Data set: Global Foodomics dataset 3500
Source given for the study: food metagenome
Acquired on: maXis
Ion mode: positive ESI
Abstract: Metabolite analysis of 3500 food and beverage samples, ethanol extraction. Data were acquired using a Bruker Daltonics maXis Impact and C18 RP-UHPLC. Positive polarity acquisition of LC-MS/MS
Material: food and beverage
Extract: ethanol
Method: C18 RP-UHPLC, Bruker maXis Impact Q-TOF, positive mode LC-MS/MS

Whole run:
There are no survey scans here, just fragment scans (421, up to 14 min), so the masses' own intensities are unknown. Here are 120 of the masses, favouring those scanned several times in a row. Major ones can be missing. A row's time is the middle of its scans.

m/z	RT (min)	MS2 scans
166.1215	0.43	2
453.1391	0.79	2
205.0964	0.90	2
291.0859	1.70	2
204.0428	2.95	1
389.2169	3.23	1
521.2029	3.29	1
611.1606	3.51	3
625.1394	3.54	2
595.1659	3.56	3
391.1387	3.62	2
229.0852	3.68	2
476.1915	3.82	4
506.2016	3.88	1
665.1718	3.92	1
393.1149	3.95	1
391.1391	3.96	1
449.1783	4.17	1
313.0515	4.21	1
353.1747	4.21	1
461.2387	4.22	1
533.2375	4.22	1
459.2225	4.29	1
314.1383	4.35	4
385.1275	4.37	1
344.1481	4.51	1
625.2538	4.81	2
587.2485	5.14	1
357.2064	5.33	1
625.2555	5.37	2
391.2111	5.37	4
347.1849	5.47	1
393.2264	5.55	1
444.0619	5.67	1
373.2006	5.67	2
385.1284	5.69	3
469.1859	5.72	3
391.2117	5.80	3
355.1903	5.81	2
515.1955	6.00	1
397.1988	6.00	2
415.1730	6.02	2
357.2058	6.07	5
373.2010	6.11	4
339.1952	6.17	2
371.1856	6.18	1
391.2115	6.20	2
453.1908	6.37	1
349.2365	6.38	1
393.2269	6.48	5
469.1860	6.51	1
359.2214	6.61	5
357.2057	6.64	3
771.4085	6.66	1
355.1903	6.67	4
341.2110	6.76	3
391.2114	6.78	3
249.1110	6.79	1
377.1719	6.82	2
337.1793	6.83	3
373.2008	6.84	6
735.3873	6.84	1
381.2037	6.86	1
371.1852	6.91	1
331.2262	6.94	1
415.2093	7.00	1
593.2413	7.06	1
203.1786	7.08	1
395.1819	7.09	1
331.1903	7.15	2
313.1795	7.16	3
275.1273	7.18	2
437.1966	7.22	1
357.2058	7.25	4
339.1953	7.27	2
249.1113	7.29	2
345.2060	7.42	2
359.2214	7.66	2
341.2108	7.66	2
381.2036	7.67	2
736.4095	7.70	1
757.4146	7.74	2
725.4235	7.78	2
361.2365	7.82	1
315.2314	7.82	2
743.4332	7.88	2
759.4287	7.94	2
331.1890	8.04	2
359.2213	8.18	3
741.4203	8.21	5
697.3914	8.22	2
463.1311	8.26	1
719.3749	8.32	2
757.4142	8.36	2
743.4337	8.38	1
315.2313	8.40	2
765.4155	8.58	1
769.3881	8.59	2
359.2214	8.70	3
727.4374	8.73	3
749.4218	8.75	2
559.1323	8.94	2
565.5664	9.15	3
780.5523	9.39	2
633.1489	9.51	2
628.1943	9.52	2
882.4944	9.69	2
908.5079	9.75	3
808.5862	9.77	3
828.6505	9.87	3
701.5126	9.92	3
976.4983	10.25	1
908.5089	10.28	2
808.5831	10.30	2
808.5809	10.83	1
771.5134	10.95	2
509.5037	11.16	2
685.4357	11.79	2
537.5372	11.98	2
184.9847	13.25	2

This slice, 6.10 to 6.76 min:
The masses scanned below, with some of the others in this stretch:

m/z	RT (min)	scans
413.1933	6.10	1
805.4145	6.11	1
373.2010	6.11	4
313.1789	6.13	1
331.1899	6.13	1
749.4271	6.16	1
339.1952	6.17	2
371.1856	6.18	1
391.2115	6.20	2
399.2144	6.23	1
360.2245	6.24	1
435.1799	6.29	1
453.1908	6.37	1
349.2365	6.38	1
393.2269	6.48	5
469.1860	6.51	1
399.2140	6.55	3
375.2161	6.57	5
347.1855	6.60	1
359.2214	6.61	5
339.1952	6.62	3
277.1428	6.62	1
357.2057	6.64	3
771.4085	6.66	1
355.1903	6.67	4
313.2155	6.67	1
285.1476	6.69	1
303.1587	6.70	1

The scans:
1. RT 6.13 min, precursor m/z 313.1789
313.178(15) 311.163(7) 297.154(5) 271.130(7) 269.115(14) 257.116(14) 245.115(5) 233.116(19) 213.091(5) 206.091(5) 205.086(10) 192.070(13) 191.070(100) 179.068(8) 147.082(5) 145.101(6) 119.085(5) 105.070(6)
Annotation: Composition C20H25O3+; not identified further.
Assigned peaks: 105.070 = C8H9+ | 119.085 = C9H11+ | 145.101 = C11H13+ | 179.068 = C10H11O3+ | 191.070 = C11H11O3+ | 205.086 = C12H13O3+ | 213.091 = C14H13O2+ | 233.116 = C14H17O3+ | 245.115 = C15H17O3+ | 257.116 = C16H17O3+ | 269.115 = C17H17O3+ | 271.130 = C17H19O3+ | 313.178 = C20H25O3+ precursor
Candidates, with the chance of each: 0.05 Cannabidivarinic acid, C=C(C)C1CCC(C)=CC1c1c(O)cc(CCC)c(C(=O)O)c1O as [M+H-H2O]+ | 0.05 C=C(C)C1CCC(C)=CC1c1c(O)cc(C=CC(C)=O)cc1O as [M+H]+ | 0.05 CCCc1cc2c(c(O)c1C(=O)O)C1C=C(C)CCC1C(C)(C)O2 as [M+H-H2O]+ | 0.85 other

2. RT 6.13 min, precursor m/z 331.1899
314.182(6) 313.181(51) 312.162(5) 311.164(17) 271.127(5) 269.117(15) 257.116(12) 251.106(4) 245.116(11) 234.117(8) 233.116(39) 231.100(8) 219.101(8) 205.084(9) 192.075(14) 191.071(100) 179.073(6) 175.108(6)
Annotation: Likely formula C20H26O4 ([M+H]+, ion C20H27O4+).
Assigned peaks: 191.071 = C11H11O3+ | 205.084 = C12H13O3+ | 219.101 = C13H15O3+ | 231.100 = C14H15O3+ | 233.116 = C14H17O3+ | 245.116 = C15H17O3+ | 251.106 = C17H15O2+ | 257.116 = C16H17O3+ | 269.117 = C17H17O3+
Candidates for C20H26O4 [M+H]+, with the chance of each: 0.08 Cannabidivarinic acid, C=C(C)C1CCC(C)=CC1c1c(O)cc(CCC)c(C(=O)O)c1O | 0.05 CCCc1cc2c(c(O)c1C(=O)O)C1C=C(C)CCC1C(C)(C)O2 | 0.04 Cannabichromevarinic acid, CCCc1cc2c(c(O)c1C(=O)O)C=CC(C)(CCC=C(C)C)O2 | 0.04 CCCc1cc(O)c2c(c1C(=O)O)OC(C)(C)C1CC=C(C)CC21 | 0.79 other

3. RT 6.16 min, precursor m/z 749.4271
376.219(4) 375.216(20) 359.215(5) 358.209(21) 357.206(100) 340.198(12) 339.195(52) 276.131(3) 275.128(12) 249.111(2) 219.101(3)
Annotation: Best ion formula, uncertain: C44H61O10+.
Assigned peaks: 275.128 = C16H19O4+ | 339.195 = C22H27O3+ | 357.206 = C22H29O4+ | 375.216 = C22H31O5+

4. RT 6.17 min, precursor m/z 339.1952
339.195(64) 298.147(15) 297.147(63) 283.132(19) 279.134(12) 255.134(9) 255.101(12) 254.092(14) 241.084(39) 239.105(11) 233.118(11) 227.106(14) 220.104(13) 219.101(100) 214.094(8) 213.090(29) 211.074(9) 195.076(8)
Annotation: Composition C22H27O3+; not identified further.
Assigned peaks: 211.074 = C14H11O2+ | 213.090 = C14H13O2+ | 219.101 = C13H15O3+ | 227.106 = C15H15O2+ | 239.105 = C16H15O2+ | 241.084 = C15H13O3+ | 254.092 = C16H14O3+• | 255.101 = C16H15O3+ | 283.132 = C18H19O3+ | 297.147 = C19H21O3+ | 339.195 = C22H27O3+ precursor

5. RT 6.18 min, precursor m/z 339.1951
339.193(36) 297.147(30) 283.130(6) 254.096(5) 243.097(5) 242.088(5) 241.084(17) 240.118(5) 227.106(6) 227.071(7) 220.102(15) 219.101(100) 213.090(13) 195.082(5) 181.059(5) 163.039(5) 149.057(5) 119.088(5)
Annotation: Composition C22H27O3+; not identified further.
Assigned peaks: 163.039 = C9H7O3+ | 213.090 = C14H13O2+ | 219.101 = C13H15O3+ | 227.071 = C14H11O3+ | 227.106 = C15H15O2+ | 241.084 = C15H13O3+ | 283.130 = C18H19O3+ | 297.147 = C19H21O3+ | 339.193 = C22H27O3+ precursor

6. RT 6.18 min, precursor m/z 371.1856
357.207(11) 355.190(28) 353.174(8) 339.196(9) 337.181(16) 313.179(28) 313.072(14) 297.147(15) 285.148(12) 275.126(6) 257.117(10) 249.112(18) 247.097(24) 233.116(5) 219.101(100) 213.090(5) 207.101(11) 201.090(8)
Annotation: Ranked ion formulas (unconfirmed): C22H27O5+ 0.89. Under C22H27O5+: peaks explained: 353.174 C22H25O4+, 313.179 C20H25O3+, 297.147 C19H21O3+, 285.148 C18H21O3+, 275.126 C16H19O4+, 257.117 C16H17O3+, 249.112 C14H17O4+, 247.097 C14H15O4+, 233.116 C14H17O3+, 219.101 C13H15O3+, 213.090 C14H13O2+, 207.101 C12H15O3+, 201.090 C13H13O2+.

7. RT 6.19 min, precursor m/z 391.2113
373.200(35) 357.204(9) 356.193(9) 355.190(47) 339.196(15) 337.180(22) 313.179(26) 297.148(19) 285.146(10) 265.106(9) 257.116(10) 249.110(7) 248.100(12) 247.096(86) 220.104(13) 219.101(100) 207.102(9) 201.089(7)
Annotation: Composition C22H31O6+; not identified further.
Assigned peaks: 201.089 = C13H13O2+ | 219.101 = C13H15O3+ | 247.096 = C14H15O4+ | 249.110 = C14H17O4+ | 257.116 = C16H17O3+ | 265.106 = C14H17O5+ | 285.146 = C18H21O3+ | 297.148 = C19H21O3+ | 313.179 = C20H25O3+ | 337.180 = C22H25O3+ | 355.190 = C22H27O4+ | 373.200 = C22H29O5+

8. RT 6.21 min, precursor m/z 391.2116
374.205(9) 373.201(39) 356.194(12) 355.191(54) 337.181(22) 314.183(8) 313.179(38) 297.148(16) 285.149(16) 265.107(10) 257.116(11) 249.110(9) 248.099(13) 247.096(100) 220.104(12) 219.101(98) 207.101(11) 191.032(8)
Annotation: Likely formula C22H30O6 ([M+H]+, ion C22H31O6+).
Assigned peaks: 191.032 = C10H7O4+ | 207.101 = C12H15O3+ | 219.101 = C13H15O3+ | 247.096 = C14H15O4+ | 249.110 = C14H17O4+ | 257.116 = C16H17O3+ | 265.107 = C14H17O5+ | 297.148 = C19H21O3+ | 313.179 = C20H25O3+ | 355.191 = C22H27O4+ | 373.201 = C22H29O5+
Candidates for C22H30O6 [M+H]+, with the chance of each: 0.20 C=C(C)C(CCC(C)=O)C1c2c(cc(CCCCC)c(C(=O)O)c2O)OC1O | 0.80 other

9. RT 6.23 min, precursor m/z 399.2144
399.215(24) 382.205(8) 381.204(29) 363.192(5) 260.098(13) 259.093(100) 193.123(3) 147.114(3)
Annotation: Best ion formula, uncertain: C22H32NaO5+.
Assigned peaks: 381.204 = C22H30NaO4+ | 399.215 = C22H32NaO5+ precursor

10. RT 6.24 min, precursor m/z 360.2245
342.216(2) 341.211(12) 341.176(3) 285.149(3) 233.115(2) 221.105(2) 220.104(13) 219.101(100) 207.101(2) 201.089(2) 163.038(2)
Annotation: Unknown.

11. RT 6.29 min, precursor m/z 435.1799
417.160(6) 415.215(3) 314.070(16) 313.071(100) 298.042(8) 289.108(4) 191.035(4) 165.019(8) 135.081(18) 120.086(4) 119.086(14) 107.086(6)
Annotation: Composition C26H27O6+; not identified further. Another ion of the same compound would help confirm this.
Assigned peaks: 119.086 = C9H11+ | 313.071 = C17H13O6+

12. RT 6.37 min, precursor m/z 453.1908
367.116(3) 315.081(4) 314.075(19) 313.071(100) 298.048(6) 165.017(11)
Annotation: Likely formula C26H28O7 ([M+H]+, ion C26H29O7+).
Assigned peaks: 165.017 = C8H5O4+ | 313.071 = C17H13O6+

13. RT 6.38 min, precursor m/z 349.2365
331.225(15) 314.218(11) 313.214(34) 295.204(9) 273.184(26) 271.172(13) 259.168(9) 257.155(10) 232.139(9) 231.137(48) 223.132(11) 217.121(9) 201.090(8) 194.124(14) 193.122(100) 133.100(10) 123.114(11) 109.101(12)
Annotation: Likely formula C21H32O4 ([M+H]+, ion C21H33O4+).
Assigned peaks: 109.101 = C8H13+ | 133.100 = C10H13+ | 193.122 = C12H17O2+ | 217.121 = C14H17O2+ | 223.132 = C13H19O3+ | 231.137 = C15H19O2+ | 259.168 = C17H23O2+ | 273.184 = C18H25O2+ | 295.204 = C21H27O+ | 313.214 = C21H29O2+ | 331.225 = C21H31O3+
Candidates for C21H32O4 [M+H]+, with the chance of each: 0.26 Cannabiripsol, CCCCCc1cc(O)c2c(c1)OC(C)(C)C1CCC(C)(O)C(O)C21 | 0.06 CCCCCc1cc(O)c2c(c1)OC(C)(CCC(O)C(C)(C)O)C=C2 | 0.68 other

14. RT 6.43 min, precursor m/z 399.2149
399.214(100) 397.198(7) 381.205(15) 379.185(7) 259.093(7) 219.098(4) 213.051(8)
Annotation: Best ion formula, uncertain: C22H32NaO5+. A better scan would help confirm this.

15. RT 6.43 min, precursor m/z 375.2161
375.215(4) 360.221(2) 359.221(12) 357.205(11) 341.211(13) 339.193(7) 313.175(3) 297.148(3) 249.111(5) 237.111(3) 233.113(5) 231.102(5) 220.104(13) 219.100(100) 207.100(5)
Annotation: Composition C22H31O5+; not identified further.
Assigned peaks: 207.100 = C12H15O3+ | 219.100 = C13H15O3+ | 231.102 = C14H15O3+ | 249.111 = C14H17O4+ | 339.193 = C22H27O3+ | 357.205 = C22H29O4+ | 375.215 = C22H31O5+ precursor

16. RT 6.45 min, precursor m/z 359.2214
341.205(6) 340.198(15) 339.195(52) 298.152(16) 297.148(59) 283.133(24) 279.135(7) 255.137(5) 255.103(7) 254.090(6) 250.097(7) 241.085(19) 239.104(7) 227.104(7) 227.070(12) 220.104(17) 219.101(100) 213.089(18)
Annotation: Tentatively Cannabidiolic acid, C=C(C)C1CCC(C)=CC1c1c(O)cc(CCCCC)c(C(=O)O)c1O or a related isomer (C22H30O4, [M+H]+).
Assigned peaks: 213.089 = C14H13O2+ | 219.101 = C13H15O3+ | 227.104 = C15H15O2+ | 255.137 = C17H19O2+ | 279.135 = C19H19O2+ | 297.148 = C19H21O3+
Candidates, with the chance of each: 0.32 Cannabidiolic acid, C=C(C)C1CCC(C)=CC1c1c(O)cc(CCCCC)c(C(=O)O)c1O as [M+H]+ | 0.16 Cannabichromenic acid, CCCCCc1cc2c(c(O)c1C(=O)O)C=CC(C)(CCC=C(C)C)O2 as [M+H]+ | 0.12 C=C(C)C(O)CCC(C)=CCc1c(O)cc(CCCCC)c(C(=O)O)c1O as [M+H-H2O]+ | 0.40 other

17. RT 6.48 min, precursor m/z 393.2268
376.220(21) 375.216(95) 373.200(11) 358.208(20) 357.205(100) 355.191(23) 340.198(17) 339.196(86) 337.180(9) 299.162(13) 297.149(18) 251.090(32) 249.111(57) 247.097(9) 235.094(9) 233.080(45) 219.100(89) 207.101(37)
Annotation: Composition C22H33O6+; not identified further.
Assigned peaks: 207.101 = C12H15O3+ | 219.100 = C13H15O3+ | 233.080 = C13H13O4+ | 235.094 = C13H15O4+ | 249.111 = C14H17O4+ | 251.090 = C13H15O5+ | 297.149 = C19H21O3+ | 299.162 = C19H23O3+ | 339.196 = C22H27O3+ | 357.205 = C22H29O4+ | 375.216 = C22H31O5+

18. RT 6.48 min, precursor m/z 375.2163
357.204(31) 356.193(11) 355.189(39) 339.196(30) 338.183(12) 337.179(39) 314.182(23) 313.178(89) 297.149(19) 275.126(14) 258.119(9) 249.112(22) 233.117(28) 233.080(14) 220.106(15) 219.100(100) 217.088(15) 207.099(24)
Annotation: Best ion formula, uncertain: C22H31O5+.
Assigned peaks: 219.100 = C13H15O3+ | 233.080 = C13H13O4+ | 233.117 = C14H17O3+ | 249.112 = C14H17O4+ | 275.126 = C16H19O4+ | 297.149 = C19H21O3+ | 313.178 = C20H25O3+ | 339.196 = C22H27O3+ | 357.204 = C22H29O4+

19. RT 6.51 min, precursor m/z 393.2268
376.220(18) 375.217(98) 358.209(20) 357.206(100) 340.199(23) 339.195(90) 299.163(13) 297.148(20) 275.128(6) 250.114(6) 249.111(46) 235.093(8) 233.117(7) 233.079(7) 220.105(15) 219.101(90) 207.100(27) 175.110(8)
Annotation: Composition C22H33O6+; not identified further.
Assigned peaks: 175.110 = C12H15O+ | 207.100 = C12H15O3+ | 219.101 = C13H15O3+ | 233.079 = C13H13O4+ | 233.117 = C14H17O3+ | 249.111 = C14H17O4+ | 297.148 = C19H21O3+ | 299.163 = C19H23O3+ | 339.195 = C22H27O3+ | 357.206 = C22H29O4+ | 375.217 = C22H31O5+

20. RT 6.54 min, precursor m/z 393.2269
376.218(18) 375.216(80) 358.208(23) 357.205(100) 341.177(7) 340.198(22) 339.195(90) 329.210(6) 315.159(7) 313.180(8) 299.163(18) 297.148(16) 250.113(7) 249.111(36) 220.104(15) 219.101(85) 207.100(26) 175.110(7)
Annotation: Composition C22H33O6+; not identified further.
Assigned peaks: 175.110 = C12H15O+ | 207.100 = C12H15O3+ | 219.101 = C13H15O3+ | 249.111 = C14H17O4+ | 297.148 = C19H21O3+ | 299.163 = C19H23O3+ | 313.180 = C20H25O3+ | 315.159 = C19H23O4+ | 329.210 = C21H29O3+ | 339.195 = C22H27O3+ | 357.205 = C22H29O4+ | 375.216 = C22H31O5+

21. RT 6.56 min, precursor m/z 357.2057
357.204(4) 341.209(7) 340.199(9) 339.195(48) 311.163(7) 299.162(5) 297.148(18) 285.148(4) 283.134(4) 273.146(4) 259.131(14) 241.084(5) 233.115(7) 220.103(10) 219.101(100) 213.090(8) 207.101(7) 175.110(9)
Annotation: Composition C22H29O4+; not identified further.
Assigned peaks: 175.110 = C12H15O+ | 207.101 = C12H15O3+ | 213.090 = C14H13O2+ | 219.101 = C13H15O3+ | 233.115 = C14H17O3+ | 241.084 = C15H13O3+ | 259.131 = C16H19O3+ | 273.146 = C17H21O3+ | 285.148 = C18H21O3+ | 297.148 = C19H21O3+ | 299.162 = C19H23O3+ | 311.163 = C20H23O3+ | 339.195 = C22H27O3+ | 357.204 = C22H29O4+ precursor

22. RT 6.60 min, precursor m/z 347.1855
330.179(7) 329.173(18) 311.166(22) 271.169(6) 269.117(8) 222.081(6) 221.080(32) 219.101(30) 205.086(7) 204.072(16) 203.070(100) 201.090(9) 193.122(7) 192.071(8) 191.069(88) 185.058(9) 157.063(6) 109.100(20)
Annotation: Composition C20H27O5+; not identified further.
Assigned peaks: 109.100 = C8H13+ | 157.063 = C11H9O+ | 185.058 = C12H9O2+ | 191.069 = C11H11O3+ | 193.122 = C12H17O2+ | 201.090 = C13H13O2+ | 203.070 = C12H11O3+ | 205.086 = C12H13O3+ | 219.101 = C13H15O3+ | 221.080 = C12H13O4+ | 269.117 = C17H17O3+ | 271.169 = C18H23O2+ | 329.173 = C20H25O4+

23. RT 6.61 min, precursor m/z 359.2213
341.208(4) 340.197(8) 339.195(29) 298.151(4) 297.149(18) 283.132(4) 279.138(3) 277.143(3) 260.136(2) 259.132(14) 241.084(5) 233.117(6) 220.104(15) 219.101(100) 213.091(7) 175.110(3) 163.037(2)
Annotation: Composition C22H31O4+; not identified further.
Assigned peaks: 213.091 = C14H13O2+ | 219.101 = C13H15O3+ | 233.117 = C14H17O3+ | 259.132 = C16H19O3+ | 297.149 = C19H21O3+

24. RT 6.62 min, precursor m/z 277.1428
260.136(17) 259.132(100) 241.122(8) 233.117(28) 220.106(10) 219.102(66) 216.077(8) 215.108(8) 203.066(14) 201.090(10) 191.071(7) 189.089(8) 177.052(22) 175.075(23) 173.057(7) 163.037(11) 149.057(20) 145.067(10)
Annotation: Composition C16H21O4+; not identified further.
Assigned peaks: 173.057 = C11H9O2+ | 175.075 = C11H11O2+ | 177.052 = C10H9O3+ | 189.089 = C12H13O2+ | 201.090 = C13H13O2+ | 219.102 = C13H15O3+ | 233.117 = C14H17O3+ | 241.122 = C16H17O2+ | 259.132 = C16H19O3+

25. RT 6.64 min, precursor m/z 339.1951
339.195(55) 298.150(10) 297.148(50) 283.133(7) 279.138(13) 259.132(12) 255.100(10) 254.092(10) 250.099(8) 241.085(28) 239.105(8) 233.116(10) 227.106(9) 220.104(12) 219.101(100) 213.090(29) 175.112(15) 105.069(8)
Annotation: Composition C22H27O3+; not identified further.
Assigned peaks: 105.069 = C8H9+ | 175.112 = C12H15O+ | 213.090 = C14H13O2+ | 219.101 = C13H15O3+ | 227.106 = C15H15O2+ | 233.116 = C14H17O3+ | 239.105 = C16H15O2+ | 241.085 = C15H13O3+ | 255.100 = C16H15O3+ | 259.132 = C16H19O3+ | 279.138 = C19H19O2+ | 283.133 = C18H19O3+ | 297.148 = C19H21O3+ | 339.195 = C22H27O3+ precursor

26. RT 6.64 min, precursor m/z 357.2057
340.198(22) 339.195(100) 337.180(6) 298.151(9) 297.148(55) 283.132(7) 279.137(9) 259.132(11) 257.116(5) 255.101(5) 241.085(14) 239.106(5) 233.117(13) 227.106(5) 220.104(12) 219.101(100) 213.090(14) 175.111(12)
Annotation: Composition C22H29O4+; not identified further.
Assigned peaks: 175.111 = C12H15O+ | 213.090 = C14H13O2+ | 219.101 = C13H15O3+ | 227.106 = C15H15O2+ | 233.117 = C14H17O3+ | 239.106 = C16H15O2+ | 241.085 = C15H13O3+ | 255.101 = C16H15O3+ | 257.116 = C16H17O3+ | 259.132 = C16H19O3+ | 279.137 = C19H19O2+ | 283.132 = C18H19O3+ | 297.148 = C19H21O3+ | 339.195 = C22H27O3+

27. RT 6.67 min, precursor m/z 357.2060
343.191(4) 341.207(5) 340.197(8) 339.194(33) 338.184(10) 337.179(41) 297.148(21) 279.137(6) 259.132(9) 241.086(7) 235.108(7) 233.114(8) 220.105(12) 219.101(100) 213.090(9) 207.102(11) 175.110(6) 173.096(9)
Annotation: Composition C22H29O4+; not identified further.
Assigned peaks: 173.096 = C12H13O+ | 175.110 = C12H15O+ | 207.102 = C12H15O3+ | 213.090 = C14H13O2+ | 219.101 = C13H15O3+ | 241.086 = C15H13O3+ | 259.132 = C16H19O3+ | 279.137 = C19H19O2+ | 297.148 = C19H21O3+ | 339.194 = C22H27O3+

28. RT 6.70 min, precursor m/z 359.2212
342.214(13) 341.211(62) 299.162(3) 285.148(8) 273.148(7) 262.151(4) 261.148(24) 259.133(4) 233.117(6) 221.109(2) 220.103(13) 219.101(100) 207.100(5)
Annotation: Formula C22H30O4, ion [M+H]+. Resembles Cannabidiolic acid (C=C(C)C1CCC(C)=CC1c1c(O)cc(CCCCC)c(C(=O)O)c1O) but not peak for peak; possibly an isomer.
Assigned peaks: 207.100 = C12H15O3+ | 219.101 = C13H15O3+ | 233.117 = C14H17O3+ | 261.148 = C16H21O3+ | 273.148 = C17H21O3+ | 285.148 = C18H21O3+ | 299.162 = C19H23O3+ | 341.211 = C22H29O3+

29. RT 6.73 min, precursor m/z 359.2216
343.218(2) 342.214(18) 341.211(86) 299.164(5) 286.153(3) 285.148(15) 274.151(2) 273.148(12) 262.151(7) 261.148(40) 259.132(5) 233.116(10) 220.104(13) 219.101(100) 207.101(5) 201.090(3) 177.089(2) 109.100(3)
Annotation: Tentative: Cannabidiolic acid (C22H30O4, [M+H]+), C=C(C)C1CCC(C)=CC1c1c(O)cc(CCCCC)c(C(=O)O)c1O, or a close isomer.
Assigned peaks: 109.100 = C8H13+ | 177.089 = C11H13O2+ | 207.101 = C12H15O3+ | 219.101 = C13H15O3+ | 233.116 = C14H17O3+ | 259.132 = C16H19O3+ | 261.148 = C16H21O3+ | 273.148 = C17H21O3+ | 285.148 = C18H21O3+ | 299.164 = C19H23O3+ | 341.211 = C22H29O3+

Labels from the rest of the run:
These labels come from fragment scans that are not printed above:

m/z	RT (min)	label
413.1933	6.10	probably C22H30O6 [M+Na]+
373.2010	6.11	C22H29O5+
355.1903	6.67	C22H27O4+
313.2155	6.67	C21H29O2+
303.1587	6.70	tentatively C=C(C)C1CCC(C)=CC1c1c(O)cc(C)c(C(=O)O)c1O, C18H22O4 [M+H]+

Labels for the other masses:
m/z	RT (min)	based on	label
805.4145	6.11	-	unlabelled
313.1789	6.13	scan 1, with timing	probably [M+H-H2O]+ of the molecule that gives 331.1899 (C20H26O4)
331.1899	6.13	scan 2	probably C20H26O4 [M+H]+
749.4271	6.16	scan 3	tentatively C44H61O10+
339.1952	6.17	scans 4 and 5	C22H27O3+
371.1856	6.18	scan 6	unlabelled
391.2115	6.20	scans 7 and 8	probably C22H30O6 [M+H]+
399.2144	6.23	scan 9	tentatively C22H32NaO5+
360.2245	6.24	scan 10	unlabelled
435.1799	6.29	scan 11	probably C26H27O6+
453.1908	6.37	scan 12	probably C26H28O7 [M+H]+
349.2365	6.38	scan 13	probably C21H32O4 [M+H]+
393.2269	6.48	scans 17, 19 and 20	C22H33O6+
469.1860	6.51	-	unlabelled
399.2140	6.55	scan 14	tentatively C22H32NaO5+
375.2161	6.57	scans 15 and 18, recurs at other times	C22H31O5+ (perhaps background, or a peak's tail)
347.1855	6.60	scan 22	C20H27O5+
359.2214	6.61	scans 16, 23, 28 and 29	tentatively Cannabidiolic acid or an isomer, C22H30O4 [M+H]+
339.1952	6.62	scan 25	C22H27O3+
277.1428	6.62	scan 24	C16H21O4+
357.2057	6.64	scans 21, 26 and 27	C22H29O4+
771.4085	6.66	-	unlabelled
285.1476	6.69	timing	probably [M+H-H2O]+ of the molecule that gives 303.1587 (tentatively C=C(C)C1CCC(C)=CC1c1c(O)cc(C)c(C(=O)O)c1O)

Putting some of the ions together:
- At 6.13 min, 2 masses probably come from one molecule, C20H26O4: 331.1899 [M+H]+ and 313.1789 [M+H-H2O]+.
- At 6.70 min, 2 masses probably come from one molecule, tentatively C=C(C)C1CCC(C)=CC1c1c(O)cc(C)c(C(=O)O)c1O (C18H22O4): 303.1587 [M+H]+ and 285.1476 [M+H-H2O]+.